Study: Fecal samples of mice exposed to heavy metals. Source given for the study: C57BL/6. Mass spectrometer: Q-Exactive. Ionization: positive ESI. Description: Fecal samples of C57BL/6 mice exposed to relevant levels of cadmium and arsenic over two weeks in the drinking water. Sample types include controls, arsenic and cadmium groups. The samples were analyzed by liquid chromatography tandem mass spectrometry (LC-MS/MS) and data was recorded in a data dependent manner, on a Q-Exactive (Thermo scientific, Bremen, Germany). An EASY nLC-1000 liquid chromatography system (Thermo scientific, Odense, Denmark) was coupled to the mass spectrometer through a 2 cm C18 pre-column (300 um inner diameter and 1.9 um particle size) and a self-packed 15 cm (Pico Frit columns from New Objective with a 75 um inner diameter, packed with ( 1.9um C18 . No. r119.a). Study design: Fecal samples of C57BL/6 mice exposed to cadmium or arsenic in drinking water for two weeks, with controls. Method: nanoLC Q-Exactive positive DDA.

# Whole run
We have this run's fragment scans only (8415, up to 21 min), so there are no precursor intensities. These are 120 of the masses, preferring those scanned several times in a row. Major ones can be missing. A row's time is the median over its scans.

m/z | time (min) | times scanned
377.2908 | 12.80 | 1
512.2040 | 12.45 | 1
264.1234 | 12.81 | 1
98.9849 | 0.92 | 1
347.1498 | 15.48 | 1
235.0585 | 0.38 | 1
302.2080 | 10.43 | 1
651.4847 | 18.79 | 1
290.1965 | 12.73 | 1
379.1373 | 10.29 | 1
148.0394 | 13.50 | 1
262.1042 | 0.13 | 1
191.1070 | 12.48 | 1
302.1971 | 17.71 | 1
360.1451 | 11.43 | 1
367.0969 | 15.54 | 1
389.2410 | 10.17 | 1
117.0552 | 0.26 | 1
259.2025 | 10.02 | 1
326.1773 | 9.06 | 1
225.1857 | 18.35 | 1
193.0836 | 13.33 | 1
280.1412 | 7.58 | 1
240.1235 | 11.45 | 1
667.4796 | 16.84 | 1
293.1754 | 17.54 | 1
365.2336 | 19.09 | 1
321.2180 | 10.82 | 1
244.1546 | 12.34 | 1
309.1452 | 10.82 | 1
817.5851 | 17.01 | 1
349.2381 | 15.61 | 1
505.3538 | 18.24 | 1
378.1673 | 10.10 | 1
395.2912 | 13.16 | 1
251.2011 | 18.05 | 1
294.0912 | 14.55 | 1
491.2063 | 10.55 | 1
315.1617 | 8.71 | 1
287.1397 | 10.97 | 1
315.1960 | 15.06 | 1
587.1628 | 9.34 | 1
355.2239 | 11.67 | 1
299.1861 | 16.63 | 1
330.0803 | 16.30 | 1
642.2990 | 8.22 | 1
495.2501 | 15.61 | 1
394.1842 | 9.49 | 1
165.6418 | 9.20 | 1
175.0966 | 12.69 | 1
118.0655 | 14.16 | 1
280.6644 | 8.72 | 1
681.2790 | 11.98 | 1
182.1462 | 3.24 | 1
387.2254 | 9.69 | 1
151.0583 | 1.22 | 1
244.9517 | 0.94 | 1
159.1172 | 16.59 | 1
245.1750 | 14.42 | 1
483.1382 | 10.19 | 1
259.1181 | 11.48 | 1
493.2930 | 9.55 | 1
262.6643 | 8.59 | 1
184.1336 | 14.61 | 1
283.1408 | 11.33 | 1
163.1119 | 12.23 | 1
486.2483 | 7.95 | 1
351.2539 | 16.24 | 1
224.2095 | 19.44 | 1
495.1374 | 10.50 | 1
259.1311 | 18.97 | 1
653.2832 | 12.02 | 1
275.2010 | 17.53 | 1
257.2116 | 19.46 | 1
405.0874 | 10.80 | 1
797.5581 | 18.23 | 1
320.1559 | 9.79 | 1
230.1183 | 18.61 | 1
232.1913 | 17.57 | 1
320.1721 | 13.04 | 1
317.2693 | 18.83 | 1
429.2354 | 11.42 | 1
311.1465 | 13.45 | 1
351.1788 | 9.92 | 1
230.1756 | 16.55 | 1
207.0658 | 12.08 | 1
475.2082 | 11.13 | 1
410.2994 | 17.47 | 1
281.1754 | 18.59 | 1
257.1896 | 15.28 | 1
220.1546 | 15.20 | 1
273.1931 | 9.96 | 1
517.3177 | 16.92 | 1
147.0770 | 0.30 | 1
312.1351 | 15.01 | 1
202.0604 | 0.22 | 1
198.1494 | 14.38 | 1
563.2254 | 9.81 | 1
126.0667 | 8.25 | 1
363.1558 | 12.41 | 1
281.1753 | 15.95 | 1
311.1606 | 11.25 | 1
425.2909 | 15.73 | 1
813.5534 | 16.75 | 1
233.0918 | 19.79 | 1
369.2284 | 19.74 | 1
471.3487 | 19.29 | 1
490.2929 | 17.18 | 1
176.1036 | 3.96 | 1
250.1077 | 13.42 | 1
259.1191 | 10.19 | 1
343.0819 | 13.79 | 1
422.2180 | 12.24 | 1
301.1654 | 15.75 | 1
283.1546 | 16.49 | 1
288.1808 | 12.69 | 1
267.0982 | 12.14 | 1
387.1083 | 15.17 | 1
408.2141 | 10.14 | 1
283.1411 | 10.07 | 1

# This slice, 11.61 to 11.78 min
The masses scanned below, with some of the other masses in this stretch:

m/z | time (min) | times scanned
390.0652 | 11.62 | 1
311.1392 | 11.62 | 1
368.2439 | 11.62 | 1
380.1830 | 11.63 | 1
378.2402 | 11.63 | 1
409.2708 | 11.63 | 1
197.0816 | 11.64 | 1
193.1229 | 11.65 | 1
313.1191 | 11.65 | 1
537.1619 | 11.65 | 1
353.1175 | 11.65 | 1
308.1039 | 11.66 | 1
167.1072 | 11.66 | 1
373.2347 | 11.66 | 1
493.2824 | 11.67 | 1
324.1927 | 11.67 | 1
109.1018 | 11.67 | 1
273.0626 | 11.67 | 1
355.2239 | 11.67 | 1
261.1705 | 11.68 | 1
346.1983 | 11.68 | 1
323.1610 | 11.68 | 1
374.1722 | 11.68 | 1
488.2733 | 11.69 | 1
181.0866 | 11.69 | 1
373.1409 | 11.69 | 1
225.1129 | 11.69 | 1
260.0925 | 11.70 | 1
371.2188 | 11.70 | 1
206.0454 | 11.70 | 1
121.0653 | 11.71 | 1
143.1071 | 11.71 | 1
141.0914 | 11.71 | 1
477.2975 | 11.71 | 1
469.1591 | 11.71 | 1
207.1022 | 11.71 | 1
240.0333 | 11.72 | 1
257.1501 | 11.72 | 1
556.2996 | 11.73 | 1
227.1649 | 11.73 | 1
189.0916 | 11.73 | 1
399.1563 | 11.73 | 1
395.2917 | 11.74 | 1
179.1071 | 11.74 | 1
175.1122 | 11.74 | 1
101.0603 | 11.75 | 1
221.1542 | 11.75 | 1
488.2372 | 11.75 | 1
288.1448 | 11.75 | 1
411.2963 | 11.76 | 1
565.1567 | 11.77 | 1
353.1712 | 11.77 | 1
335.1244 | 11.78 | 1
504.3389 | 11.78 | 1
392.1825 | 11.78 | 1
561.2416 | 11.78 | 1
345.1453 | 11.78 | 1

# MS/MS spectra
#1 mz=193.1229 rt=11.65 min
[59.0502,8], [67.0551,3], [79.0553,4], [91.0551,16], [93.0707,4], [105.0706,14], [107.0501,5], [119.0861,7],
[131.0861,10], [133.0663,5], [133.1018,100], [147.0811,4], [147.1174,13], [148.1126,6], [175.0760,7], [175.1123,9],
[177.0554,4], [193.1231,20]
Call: [M+H-H2O]+ of C12H18O3; probably Jasmonic acid, CCC=CCC1C(=O)CCC1CC(=O)O or a near isomer.
Possible structures for C12H18O3 [M+H-H2O]+ (probability):
  Jasmonic acid, CCC=CCC1C(=O)CCC1CC(=O)O 22%
  something else 78%
Assigned peaks:
  m/z 193.1231 precursor
  m/z 175.1123 C12H15O+
  m/z 147.1174 C11H15+
  m/z 133.1018 C10H13+
  m/z 133.0663 C9H9O+
  m/z 131.0861 C10H11+
  m/z 119.0861 C9H11+
  m/z 107.0501 C7H7O+
  m/z 105.0706 C8H9+
  m/z 93.0707 C7H9+
  m/z 91.0551 C7H7+
  m/z 59.0502 C3H7O+

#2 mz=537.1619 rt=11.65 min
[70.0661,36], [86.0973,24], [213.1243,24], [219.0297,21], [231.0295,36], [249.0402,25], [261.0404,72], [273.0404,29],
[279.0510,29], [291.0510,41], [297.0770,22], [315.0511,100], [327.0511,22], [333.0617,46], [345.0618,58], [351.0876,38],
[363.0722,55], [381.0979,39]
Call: Small ions: 86.0973 C5H12N+, 70.0661 C4H8N+. Commonly read as 86.0973 (leucine or isoleucine immonium), 70.0661 (proline immonium), though other structures fit.

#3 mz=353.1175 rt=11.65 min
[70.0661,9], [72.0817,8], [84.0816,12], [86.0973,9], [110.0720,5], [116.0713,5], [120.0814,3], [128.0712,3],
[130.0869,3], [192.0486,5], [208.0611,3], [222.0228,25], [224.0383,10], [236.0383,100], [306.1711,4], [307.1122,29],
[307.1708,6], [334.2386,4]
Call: Tentative composition C16H21N2O5S+.
Possible structures for C16H20N2O5S [M+H]+ (probability):
  Benzylpenicilloic acid, CC1(C)SC(C(NC(=O)Cc2ccccc2)C(=O)O)NC1C(=O)O 16%
  something else 84%
Assigned peaks:
  m/z 307.1122 C15H19N2O3S+
  m/z 236.0383 C11H10NO3S+
  m/z 224.0383 C10H10NO3S+
  m/z 222.0228 C10H8NO3S+
  m/z 192.0486 C10H10NOS+
  m/z 116.0713 C5H10NO2+
  m/z 86.0973 C5H12N+
  m/z 84.0816 C5H10N+
  m/z 72.0817 C4H10N+
  m/z 70.0661 C4H8N+

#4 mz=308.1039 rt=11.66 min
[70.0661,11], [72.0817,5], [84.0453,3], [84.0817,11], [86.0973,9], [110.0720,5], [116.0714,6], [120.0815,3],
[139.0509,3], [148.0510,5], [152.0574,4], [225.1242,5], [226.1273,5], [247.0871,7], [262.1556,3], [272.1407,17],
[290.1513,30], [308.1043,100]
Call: Small ions: 139.0509 C6H7N2O2+, 120.0815 C8H10N+, 116.0714 C5H10NO2+, 110.0720 C5H8N3+, 86.0973 C5H12N+, 84.0817 C5H10N+, 84.0453 C4H6NO+, 72.0817 C4H10N+, 70.0661 C4H8N+. Commonly read as 110.0720 (histidine immonium), 86.0973 (leucine or isoleucine immonium), 84.0817 (lysine or pipecolate immonium), though other structures fit.

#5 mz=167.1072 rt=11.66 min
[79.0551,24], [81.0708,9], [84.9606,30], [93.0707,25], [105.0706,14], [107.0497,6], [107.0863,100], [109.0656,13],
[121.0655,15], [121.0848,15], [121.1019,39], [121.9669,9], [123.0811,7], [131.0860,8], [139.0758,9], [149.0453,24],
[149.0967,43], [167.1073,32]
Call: The ion is C10H15O2+.
Assigned peaks:
  m/z 167.1073 precursor
  m/z 149.0967 C10H13O+
  m/z 139.0758 C8H11O2+
  m/z 131.0860 C10H11+
  m/z 123.0811 C8H11O+
  m/z 121.1019 C9H13+
  m/z 121.0655 C8H9O+
  m/z 109.0656 C7H9O+
  m/z 107.0863 C8H11+
  m/z 107.0497 C7H7O+
  m/z 105.0706 C8H9+
  m/z 93.0707 C7H9+
  m/z 81.0708 C6H9+
  m/z 79.0551 C6H7+

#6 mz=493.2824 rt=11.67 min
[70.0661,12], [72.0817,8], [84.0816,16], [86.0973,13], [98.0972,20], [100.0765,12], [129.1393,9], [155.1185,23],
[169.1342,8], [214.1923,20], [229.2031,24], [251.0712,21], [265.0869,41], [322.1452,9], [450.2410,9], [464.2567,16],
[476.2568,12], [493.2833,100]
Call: [M+H]+ of C28H36N4O4; a weak lead is O=C1C2c3cc(ccc3OC2c2ccc(O)cc2)C2CC(O)=NCCCN1CCCCNCCCN2 or something close to it.
Possible structures for C28H36N4O4 [M+H]+ (probability):
  O=C1C2c3cc(ccc3OC2c2ccc(O)cc2)C2CC(O)=NCCCN1CCCCNCCCN2 35%
  O=C1CC2NCCCNCCCCN(CCCN1)C(=O)C=Cc1ccc(O)c(c1)Oc1ccc2cc1 12%
  O=C1CC2NCCCNCCCCN(CCCN1)C(=O)C1c3c(cccc32)OC1c1ccc(O)cc1 11%
  O=C1CC2NCCCCNCCCN(CCCN1)C(=O)C1c3cc2ccc3OC1c1ccc(O)cc1 6%
  something else 36%
Assigned peaks:
  m/z 493.2833 precursor
  m/z 476.2568 C28H34N3O4+
  m/z 464.2567 C27H34N3O4+
  m/z 450.2410 C26H32N3O4+
  m/z 322.1452 C20H20NO3+
  m/z 265.0869 C17H13O3+
  m/z 251.0712 C16H11O3+
  m/z 229.2031 C11H25N4O+
  m/z 214.1923 C11H24N3O+
  m/z 169.1342 C9H17N2O+
  m/z 155.1185 C8H15N2O+
  m/z 129.1393 C7H17N2+
  m/z 100.0765 C5H10NO+
  m/z 98.0972 C6H12N+
  m/z 86.0973 C5H12N+
  m/z 84.0816 C5H10N+
  m/z 72.0817 C4H10N+
  m/z 70.0661 C4H8N+

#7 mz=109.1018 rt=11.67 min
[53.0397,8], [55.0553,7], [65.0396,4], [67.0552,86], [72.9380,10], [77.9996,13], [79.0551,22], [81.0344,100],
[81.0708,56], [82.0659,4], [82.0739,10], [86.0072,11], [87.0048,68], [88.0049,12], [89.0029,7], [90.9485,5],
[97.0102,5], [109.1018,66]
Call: The ion is C8H13+. May be an in-source fragment.

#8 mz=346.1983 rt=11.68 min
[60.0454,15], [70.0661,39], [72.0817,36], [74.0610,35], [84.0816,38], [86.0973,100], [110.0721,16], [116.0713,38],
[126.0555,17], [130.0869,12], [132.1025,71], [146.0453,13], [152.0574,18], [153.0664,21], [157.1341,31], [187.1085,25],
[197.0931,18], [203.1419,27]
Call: Ion C15H28N3O6+, likely [M+H]+ of C15H27N3O6; structure open.
Assigned peaks:
  m/z 203.1419 C12H17N3+•
  m/z 197.0931 C9H13N2O3+
  m/z 187.1085 C8H15N2O3+
  m/z 157.1341 C8H17N2O+
  m/z 153.0664 C7H9N2O2+
  m/z 146.0453 C5H8NO4+
  m/z 132.1025 C6H14NO2+
  m/z 130.0869 C6H12NO2+
  m/z 126.0555 C6H8NO2+
  m/z 116.0713 C5H10NO2+
  m/z 110.0721 C5H8N3+
  m/z 86.0973 C5H12N+
  m/z 84.0816 C5H10N+
  m/z 74.0610 C3H8NO+
  m/z 72.0817 C4H10N+
  m/z 70.0661 C4H8N+
  m/z 60.0454 C2H6NO+

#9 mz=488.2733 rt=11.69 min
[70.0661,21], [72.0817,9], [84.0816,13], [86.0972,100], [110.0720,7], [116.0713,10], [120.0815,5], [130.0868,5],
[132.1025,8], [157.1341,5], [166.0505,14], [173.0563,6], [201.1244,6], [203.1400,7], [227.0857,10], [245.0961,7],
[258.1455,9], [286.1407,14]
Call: Tentative composition C21H38N5O8+. This spectrum alone may not be enough to confirm it.
Assigned peaks:
  m/z 286.1407 C12H20N3O5+
  m/z 258.1455 C11H20N3O4+
  m/z 203.1400 C9H19N2O3+
  m/z 201.1244 C9H17N2O3+
  m/z 173.0563 C6H9N2O4+
  m/z 166.0505 C8H8NO3+
  m/z 157.1341 C8H17N2O+
  m/z 132.1025 C6H14NO2+
  m/z 130.0868 C6H12NO2+
  m/z 120.0815 C8H10N+
  m/z 116.0713 C5H10NO2+
  m/z 110.0720 C5H8N3+
  m/z 86.0972 C5H12N+
  m/z 84.0816 C5H10N+
  m/z 72.0817 C4H10N+
  m/z 70.0661 C4H8N+

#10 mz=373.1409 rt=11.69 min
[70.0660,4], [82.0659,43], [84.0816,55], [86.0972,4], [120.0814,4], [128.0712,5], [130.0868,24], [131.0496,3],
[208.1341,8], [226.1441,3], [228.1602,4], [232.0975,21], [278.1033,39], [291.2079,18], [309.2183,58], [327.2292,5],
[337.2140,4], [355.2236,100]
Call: Small ions: 130.0868 C6H12NO2+, 128.0712 C6H10NO2+, 84.0816 C5H10N+, 82.0659 C5H8N+. Commonly read as 84.0816 (lysine or pipecolate immonium), though other structures fit.

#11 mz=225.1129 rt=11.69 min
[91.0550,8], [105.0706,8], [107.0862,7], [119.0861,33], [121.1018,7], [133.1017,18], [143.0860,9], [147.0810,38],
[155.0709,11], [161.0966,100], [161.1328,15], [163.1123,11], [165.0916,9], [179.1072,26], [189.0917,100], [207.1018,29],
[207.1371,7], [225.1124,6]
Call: The ion is C12H17O4+.
Assigned peaks:
  m/z 225.1124 precursor
  m/z 207.1018 C12H15O3+
  m/z 189.0917 C12H13O2+
  m/z 179.1072 C11H15O2+
  m/z 165.0916 C10H13O2+
  m/z 163.1123 C11H15O+
  m/z 161.0966 C11H13O+
  m/z 155.0709 C8H11O3+
  m/z 147.0810 C10H11O+
  m/z 143.0860 C11H11+
  m/z 133.1017 C10H13+
  m/z 121.1018 C9H13+
  m/z 119.0861 C9H11+
  m/z 107.0862 C8H11+
  m/z 105.0706 C8H9+
  m/z 91.0550 C7H7+

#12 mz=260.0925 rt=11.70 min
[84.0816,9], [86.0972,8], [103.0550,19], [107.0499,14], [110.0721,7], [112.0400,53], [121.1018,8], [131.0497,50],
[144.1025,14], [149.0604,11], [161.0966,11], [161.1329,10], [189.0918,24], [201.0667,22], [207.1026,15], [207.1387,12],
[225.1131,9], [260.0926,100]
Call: Precursor loses C5H7NO3 to 131.0497. Formula candidates: C14H14NO4+ 0.65. If right, neutral C14H13NO4, [M+H]+. Assuming C14H14NO4+: fragment formulas: 189.0918 C12H13O2+, 161.0966 C11H13O+, 149.0604 C9H9O2+, 131.0497 C9H7O+, 112.0400 C5H6NO2+, 107.0499 C7H7O+, 103.0550 C8H7+.

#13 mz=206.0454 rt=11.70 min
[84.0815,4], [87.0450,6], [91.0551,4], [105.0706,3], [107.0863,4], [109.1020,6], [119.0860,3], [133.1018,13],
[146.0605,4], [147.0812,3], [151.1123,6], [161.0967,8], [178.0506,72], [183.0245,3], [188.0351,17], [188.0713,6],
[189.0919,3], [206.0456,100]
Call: Ion C10H8NO4+, likely [M+H]+ of C10H7NO4; structure open.
Assigned peaks:
  m/z 206.0456 precursor
  m/z 188.0351 C10H6NO3+
  m/z 178.0506 C9H8NO3+
  m/z 91.0551 C7H7+

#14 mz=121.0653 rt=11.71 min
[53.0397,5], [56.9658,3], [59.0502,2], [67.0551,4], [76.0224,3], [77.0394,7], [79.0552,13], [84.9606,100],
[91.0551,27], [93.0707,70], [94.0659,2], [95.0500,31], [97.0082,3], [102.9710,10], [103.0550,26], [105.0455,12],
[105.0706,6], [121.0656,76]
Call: The ion is C8H9O+.
Assigned peaks:
  m/z 121.0656 precursor
  m/z 103.0550 C8H7+
  m/z 95.0500 C6H7O+
  m/z 93.0707 C7H9+
  m/z 91.0551 C7H7+
  m/z 79.0552 C6H7+
  m/z 77.0394 C6H5+
  m/z 53.0397 C4H5+

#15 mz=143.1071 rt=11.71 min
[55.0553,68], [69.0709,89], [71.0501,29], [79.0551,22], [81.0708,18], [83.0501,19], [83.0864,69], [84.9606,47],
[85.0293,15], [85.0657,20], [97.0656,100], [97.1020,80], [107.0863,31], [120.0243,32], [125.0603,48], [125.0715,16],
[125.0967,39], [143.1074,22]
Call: Ion C8H15O2+, likely [M+H]+ of C8H14O2; structure open.
Assigned peaks:
  m/z 143.1074 precursor
  m/z 125.0967 C8H13O+
  m/z 107.0863 C8H11+
  m/z 97.1020 C7H13+
  m/z 97.0656 C6H9O+
  m/z 85.0657 C5H9O+
  m/z 85.0293 C4H5O2+
  m/z 83.0864 C6H11+
  m/z 83.0501 C5H7O+
  m/z 81.0708 C6H9+
  m/z 79.0551 C6H7+
  m/z 71.0501 C4H7O+
  m/z 69.0709 C5H9+
  m/z 55.0553 C4H7+

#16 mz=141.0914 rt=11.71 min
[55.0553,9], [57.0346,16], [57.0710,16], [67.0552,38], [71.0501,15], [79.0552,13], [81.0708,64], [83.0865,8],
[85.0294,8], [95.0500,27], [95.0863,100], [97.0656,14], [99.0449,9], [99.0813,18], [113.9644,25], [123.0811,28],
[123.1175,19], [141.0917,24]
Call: Ion C8H13O2+, likely [M+H]+ of C8H12O2; structure open.
Assigned peaks:
  m/z 141.0917 precursor
  m/z 123.0811 C8H11O+
  m/z 99.0813 C6H11O+
  m/z 99.0449 C5H7O2+
  m/z 97.0656 C6H9O+
  m/z 95.0863 C7H11+
  m/z 95.0500 C6H7O+
  m/z 85.0294 C4H5O2+
  m/z 83.0865 C6H11+
  m/z 81.0708 C6H9+
  m/z 79.0552 C6H7+
  m/z 71.0501 C4H7O+
  m/z 67.0552 C5H7+
  m/z 57.0710 C4H9+
  m/z 57.0346 C3H5O+
  m/z 55.0553 C4H7+

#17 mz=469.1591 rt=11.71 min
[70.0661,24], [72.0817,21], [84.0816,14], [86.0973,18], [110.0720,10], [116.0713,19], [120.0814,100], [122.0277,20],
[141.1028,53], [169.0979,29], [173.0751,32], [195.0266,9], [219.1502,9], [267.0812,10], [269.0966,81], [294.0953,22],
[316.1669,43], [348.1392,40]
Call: Ion C20H29N4O5S2+, likely [M+H]+ of C20H28N4O5S2; structure open.
Possible structures for C20H28N4O5S2 [M+H]+ (probability):
  CC(C)C1NC(=O)C(N)CSSCC(C(=O)O)NC(=O)C(Cc2ccccc2)NC1=O (in silico) 13%
  something else 87%
Assigned peaks:
  m/z 348.1392 C17H22N3O3S+
  m/z 316.1669 C17H22N3O3+
  m/z 269.0966 C12H17N2O3S+
  m/z 267.0812 C12H15N2O3S+
  m/z 219.1502 C13H19N2O+
  m/z 173.0751 C7H13N2OS+
  m/z 169.0979 C8H13N2O2+
  m/z 141.1028 C7H13N2O+
  m/z 122.0277 C3H8NO2S+
  m/z 120.0814 C8H10N+
  m/z 116.0713 C5H10NO2+
  m/z 110.0720 C5H8N3+
  m/z 86.0973 C5H12N+
  m/z 84.0816 C5H10N+
  m/z 72.0817 C4H10N+
  m/z 70.0661 C4H8N+

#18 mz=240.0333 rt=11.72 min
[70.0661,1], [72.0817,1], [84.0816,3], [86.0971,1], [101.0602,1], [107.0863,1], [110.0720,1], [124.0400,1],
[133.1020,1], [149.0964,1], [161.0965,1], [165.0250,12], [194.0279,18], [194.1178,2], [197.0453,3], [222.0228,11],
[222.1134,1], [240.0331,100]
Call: Best formula C10H9NO4S as [M+H]+; not identified further.
Assigned peaks:
  m/z 240.0331 precursor
  m/z 222.0228 C10H8NO3S+
  m/z 194.0279 C9H8NO2S+
  m/z 165.0250 C8H7NOS+•
  m/z 124.0400 C6H6NO2+

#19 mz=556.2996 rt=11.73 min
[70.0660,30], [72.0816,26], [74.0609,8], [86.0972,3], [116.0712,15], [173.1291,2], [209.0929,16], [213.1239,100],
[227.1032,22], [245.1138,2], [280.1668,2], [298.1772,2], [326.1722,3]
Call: The ion is C25H42N5O9+. Class: Polypeptides.
Assigned peaks:
  m/z 227.1032 C10H15N2O4+
  m/z 213.1239 C10H17N2O3+
  m/z 209.0929 C10H13N2O3+
  m/z 116.0712 C5H10NO2+
  m/z 74.0609 C3H8NO+
  m/z 72.0816 C4H10N+
  m/z 70.0660 C4H8N+

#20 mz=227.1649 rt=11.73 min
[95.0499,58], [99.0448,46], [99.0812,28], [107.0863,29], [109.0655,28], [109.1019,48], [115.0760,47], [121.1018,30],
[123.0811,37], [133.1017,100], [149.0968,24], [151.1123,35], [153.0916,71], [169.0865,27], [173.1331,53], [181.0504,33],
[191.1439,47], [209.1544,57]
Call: Precursor loses H2O to 209.1544, 2 H2O to 191.1439, 3 H2O to 173.1331. Small ions: 151.1123 C10H15O+, 123.0811 C8H11O+, 121.1018 C9H13+, 115.0760 C6H11O2+, 109.1019 C8H13+, 109.0655 C7H9O+, 107.0863 C8H11+, 99.0812 C6H11O+, 99.0448 C5H7O2+, 95.0499 C6H7O+.

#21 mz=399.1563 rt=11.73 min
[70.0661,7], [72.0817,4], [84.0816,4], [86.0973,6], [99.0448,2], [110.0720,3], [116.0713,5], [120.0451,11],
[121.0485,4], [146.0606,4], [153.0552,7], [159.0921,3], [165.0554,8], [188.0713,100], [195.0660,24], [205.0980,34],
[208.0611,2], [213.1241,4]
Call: Tentative composition C21H23N2O6+.
Assigned peaks:
  m/z 213.1241 C10H17N2O3+
  m/z 205.0980 C11H13N2O2+
  m/z 195.0660 C10H11O4+
  m/z 188.0713 C11H10NO2+
  m/z 165.0554 C9H9O3+
  m/z 153.0552 C8H9O3+
  m/z 146.0606 C9H8NO+
  m/z 120.0451 C7H6NO+
  m/z 116.0713 C5H10NO2+
  m/z 86.0973 C5H12N+
  m/z 84.0816 C5H10N+
  m/z 72.0817 C4H10N+
  m/z 70.0661 C4H8N+

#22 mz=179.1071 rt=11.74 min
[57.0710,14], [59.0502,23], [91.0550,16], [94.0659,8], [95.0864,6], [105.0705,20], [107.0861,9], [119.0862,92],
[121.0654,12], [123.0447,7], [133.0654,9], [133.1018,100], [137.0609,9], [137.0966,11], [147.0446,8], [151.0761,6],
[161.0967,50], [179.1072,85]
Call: The ion is C11H15O2+.
Assigned peaks:
  m/z 179.1072 precursor
  m/z 161.0967 C11H13O+
  m/z 151.0761 C9H11O2+
  m/z 137.0966 C9H13O+
  m/z 137.0609 C8H9O2+
  m/z 133.1018 C10H13+
  m/z 133.0654 C9H9O+
  m/z 123.0447 C7H7O2+
  m/z 121.0654 C8H9O+
  m/z 119.0862 C9H11+
  m/z 107.0861 C8H11+
  m/z 105.0705 C8H9+
  m/z 95.0864 C7H11+
  m/z 91.0550 C7H7+
  m/z 59.0502 C3H7O+
  m/z 57.0710 C4H9+

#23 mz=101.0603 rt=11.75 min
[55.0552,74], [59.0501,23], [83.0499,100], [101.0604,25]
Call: Ion C5H9O2+, likely [M+H]+ of C5H8O2; structure open. Class: Lactones.
Possible structures for C5H8O2 [M+H]+ (probability):
  5-valerolactone, O=C1CCCCO1 47%
  pent-2-enoic acid, CCC=CC(=O)O 9%
  4-ethyloxetan-2-one, CCC1CC(=O)O1 5%
  something else 39%
Assigned peaks:
  m/z 101.0604 precursor
  m/z 83.0499 C5H7O+
  m/z 59.0501 C3H7O+
  m/z 55.0552 C4H7+

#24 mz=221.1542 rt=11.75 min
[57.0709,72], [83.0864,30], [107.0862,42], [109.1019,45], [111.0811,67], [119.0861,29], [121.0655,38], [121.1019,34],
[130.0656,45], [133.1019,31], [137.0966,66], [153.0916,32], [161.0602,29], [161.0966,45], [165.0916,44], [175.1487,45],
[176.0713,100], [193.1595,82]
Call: The ion at 111.0811 would be the monomer if this is a proton-bound dimer. Precursor loses CO to 193.1595, CH2O2 to 175.1487, C4H8 to 165.0916, C5H8 to 153.0916. Small ions: 137.0966 C9H13O+, 133.1019 C10H13+, 121.1019 C9H13+, 121.0655 C8H9O+, 119.0861 C9H11+, 111.0811 C7H11O+, 109.1019 C8H13+, 107.0862 C8H11+, 83.0864 C6H11+.

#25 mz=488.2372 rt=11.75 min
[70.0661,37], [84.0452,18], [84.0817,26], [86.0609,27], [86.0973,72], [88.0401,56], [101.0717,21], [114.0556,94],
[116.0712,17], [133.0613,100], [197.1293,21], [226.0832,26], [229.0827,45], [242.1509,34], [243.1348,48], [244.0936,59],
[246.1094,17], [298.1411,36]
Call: Ion C20H34N5O9+, likely [M+H]+ of C20H33N5O9; structure open. Class: Carboxylic acids and derivatives.
Assigned peaks:
  m/z 298.1411 C13H20N3O5+
  m/z 246.1094 C9H16N3O5+
  m/z 244.0936 C9H14N3O5+
  m/z 243.1348 C11H19N2O4+
  m/z 242.1509 C11H20N3O3+
  m/z 229.0827 C9H13N2O5+
  m/z 226.0832 C9H12N3O4+
  m/z 197.1293 C10H17N2O2+
  m/z 133.0613 C4H9N2O3+
  m/z 116.0712 C5H10NO2+
  m/z 114.0556 C5H8NO2+
  m/z 101.0717 C4H9N2O+
  m/z 88.0401 C3H6NO2+
  m/z 86.0973 C5H12N+
  m/z 86.0609 C4H8NO+
  m/z 84.0817 C5H10N+
  m/z 84.0452 C4H6NO+
  m/z 70.0661 C4H8N+

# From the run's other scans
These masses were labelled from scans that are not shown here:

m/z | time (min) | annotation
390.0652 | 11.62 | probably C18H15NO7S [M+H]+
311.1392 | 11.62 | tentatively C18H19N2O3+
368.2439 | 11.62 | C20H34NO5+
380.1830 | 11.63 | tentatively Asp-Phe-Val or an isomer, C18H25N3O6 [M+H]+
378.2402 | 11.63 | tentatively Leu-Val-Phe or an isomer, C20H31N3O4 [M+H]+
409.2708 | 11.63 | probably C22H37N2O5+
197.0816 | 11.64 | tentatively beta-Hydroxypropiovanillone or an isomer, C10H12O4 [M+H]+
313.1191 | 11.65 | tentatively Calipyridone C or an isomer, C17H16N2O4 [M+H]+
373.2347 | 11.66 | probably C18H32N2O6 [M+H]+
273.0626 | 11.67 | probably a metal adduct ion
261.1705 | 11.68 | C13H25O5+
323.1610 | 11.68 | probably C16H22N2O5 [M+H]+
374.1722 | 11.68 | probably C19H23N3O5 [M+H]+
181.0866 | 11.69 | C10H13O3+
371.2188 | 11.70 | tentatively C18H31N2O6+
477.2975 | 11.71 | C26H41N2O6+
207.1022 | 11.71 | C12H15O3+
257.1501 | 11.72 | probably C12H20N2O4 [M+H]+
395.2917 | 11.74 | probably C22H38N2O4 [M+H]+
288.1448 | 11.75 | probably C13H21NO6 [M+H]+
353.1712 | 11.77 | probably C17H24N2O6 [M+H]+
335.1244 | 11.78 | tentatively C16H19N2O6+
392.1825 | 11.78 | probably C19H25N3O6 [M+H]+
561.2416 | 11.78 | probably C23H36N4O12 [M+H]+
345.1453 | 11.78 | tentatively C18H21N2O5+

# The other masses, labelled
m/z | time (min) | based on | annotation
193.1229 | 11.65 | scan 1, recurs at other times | likely Jasmonic acid or an isomer, C12H18O3 [M+H-H2O]+ (perhaps background, or a peak's tail)
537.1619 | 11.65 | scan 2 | unknown
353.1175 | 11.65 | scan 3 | tentatively C16H21N2O5S+
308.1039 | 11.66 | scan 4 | unknown
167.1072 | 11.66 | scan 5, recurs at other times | C10H15O2+ (perhaps background, or a peak's tail)
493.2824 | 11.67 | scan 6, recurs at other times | tentatively O=C1C2c3cc(ccc3OC2c2ccc(O)cc2)C2CC(O)=NCCCN1CCCCNCCCN2 or an isomer, C28H36N4O4 [M+H]+ (perhaps background, or a peak's tail)
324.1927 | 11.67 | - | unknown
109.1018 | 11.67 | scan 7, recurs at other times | probably C8H13+ (perhaps background, or a peak's tail)
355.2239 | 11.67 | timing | probably [M+H-H2O]+ of the molecule that gives 373.2347 (C18H32N2O6)
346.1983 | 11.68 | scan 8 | probably C15H27N3O6 [M+H]+
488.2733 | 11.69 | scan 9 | tentatively C21H38N5O8+
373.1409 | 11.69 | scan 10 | unknown
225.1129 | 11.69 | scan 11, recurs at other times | C12H17O4+ (perhaps background, or a peak's tail)
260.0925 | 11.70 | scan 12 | unknown
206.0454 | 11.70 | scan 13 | probably C10H7NO4 [M+H]+
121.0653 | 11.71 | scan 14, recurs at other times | C8H9O+ (perhaps background, or a peak's tail)
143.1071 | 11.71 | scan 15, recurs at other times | probably C8H14O2 [M+H]+ (perhaps background, or a peak's tail)
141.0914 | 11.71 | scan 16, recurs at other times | probably C8H12O2 [M+H]+ (perhaps background, or a peak's tail)
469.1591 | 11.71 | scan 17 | probably C20H28N4O5S2 [M+H]+
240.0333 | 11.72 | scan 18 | probably C10H9NO4S [M+H]+
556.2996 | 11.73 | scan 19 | C25H42N5O9+
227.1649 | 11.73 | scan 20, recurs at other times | unknown (perhaps background, or a peak's tail)
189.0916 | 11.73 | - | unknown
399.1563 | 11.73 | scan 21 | tentatively C21H23N2O6+
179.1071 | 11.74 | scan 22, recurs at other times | C11H15O2+ (perhaps background, or a peak's tail)
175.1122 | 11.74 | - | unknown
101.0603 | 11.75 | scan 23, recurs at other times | probably C5H8O2 [M+H]+ (perhaps background, or a peak's tail)
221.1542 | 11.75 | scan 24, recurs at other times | unknown (perhaps background, or a peak's tail)
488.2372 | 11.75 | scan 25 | probably C20H33N5O9 [M+H]+
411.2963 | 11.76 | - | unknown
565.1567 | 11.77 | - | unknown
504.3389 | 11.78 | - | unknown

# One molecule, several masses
- At 11.66 min, 2 masses probably come from one molecule, C18H32N2O6: 373.2347 [M+H]+ and 355.2239 [M+H-H2O]+.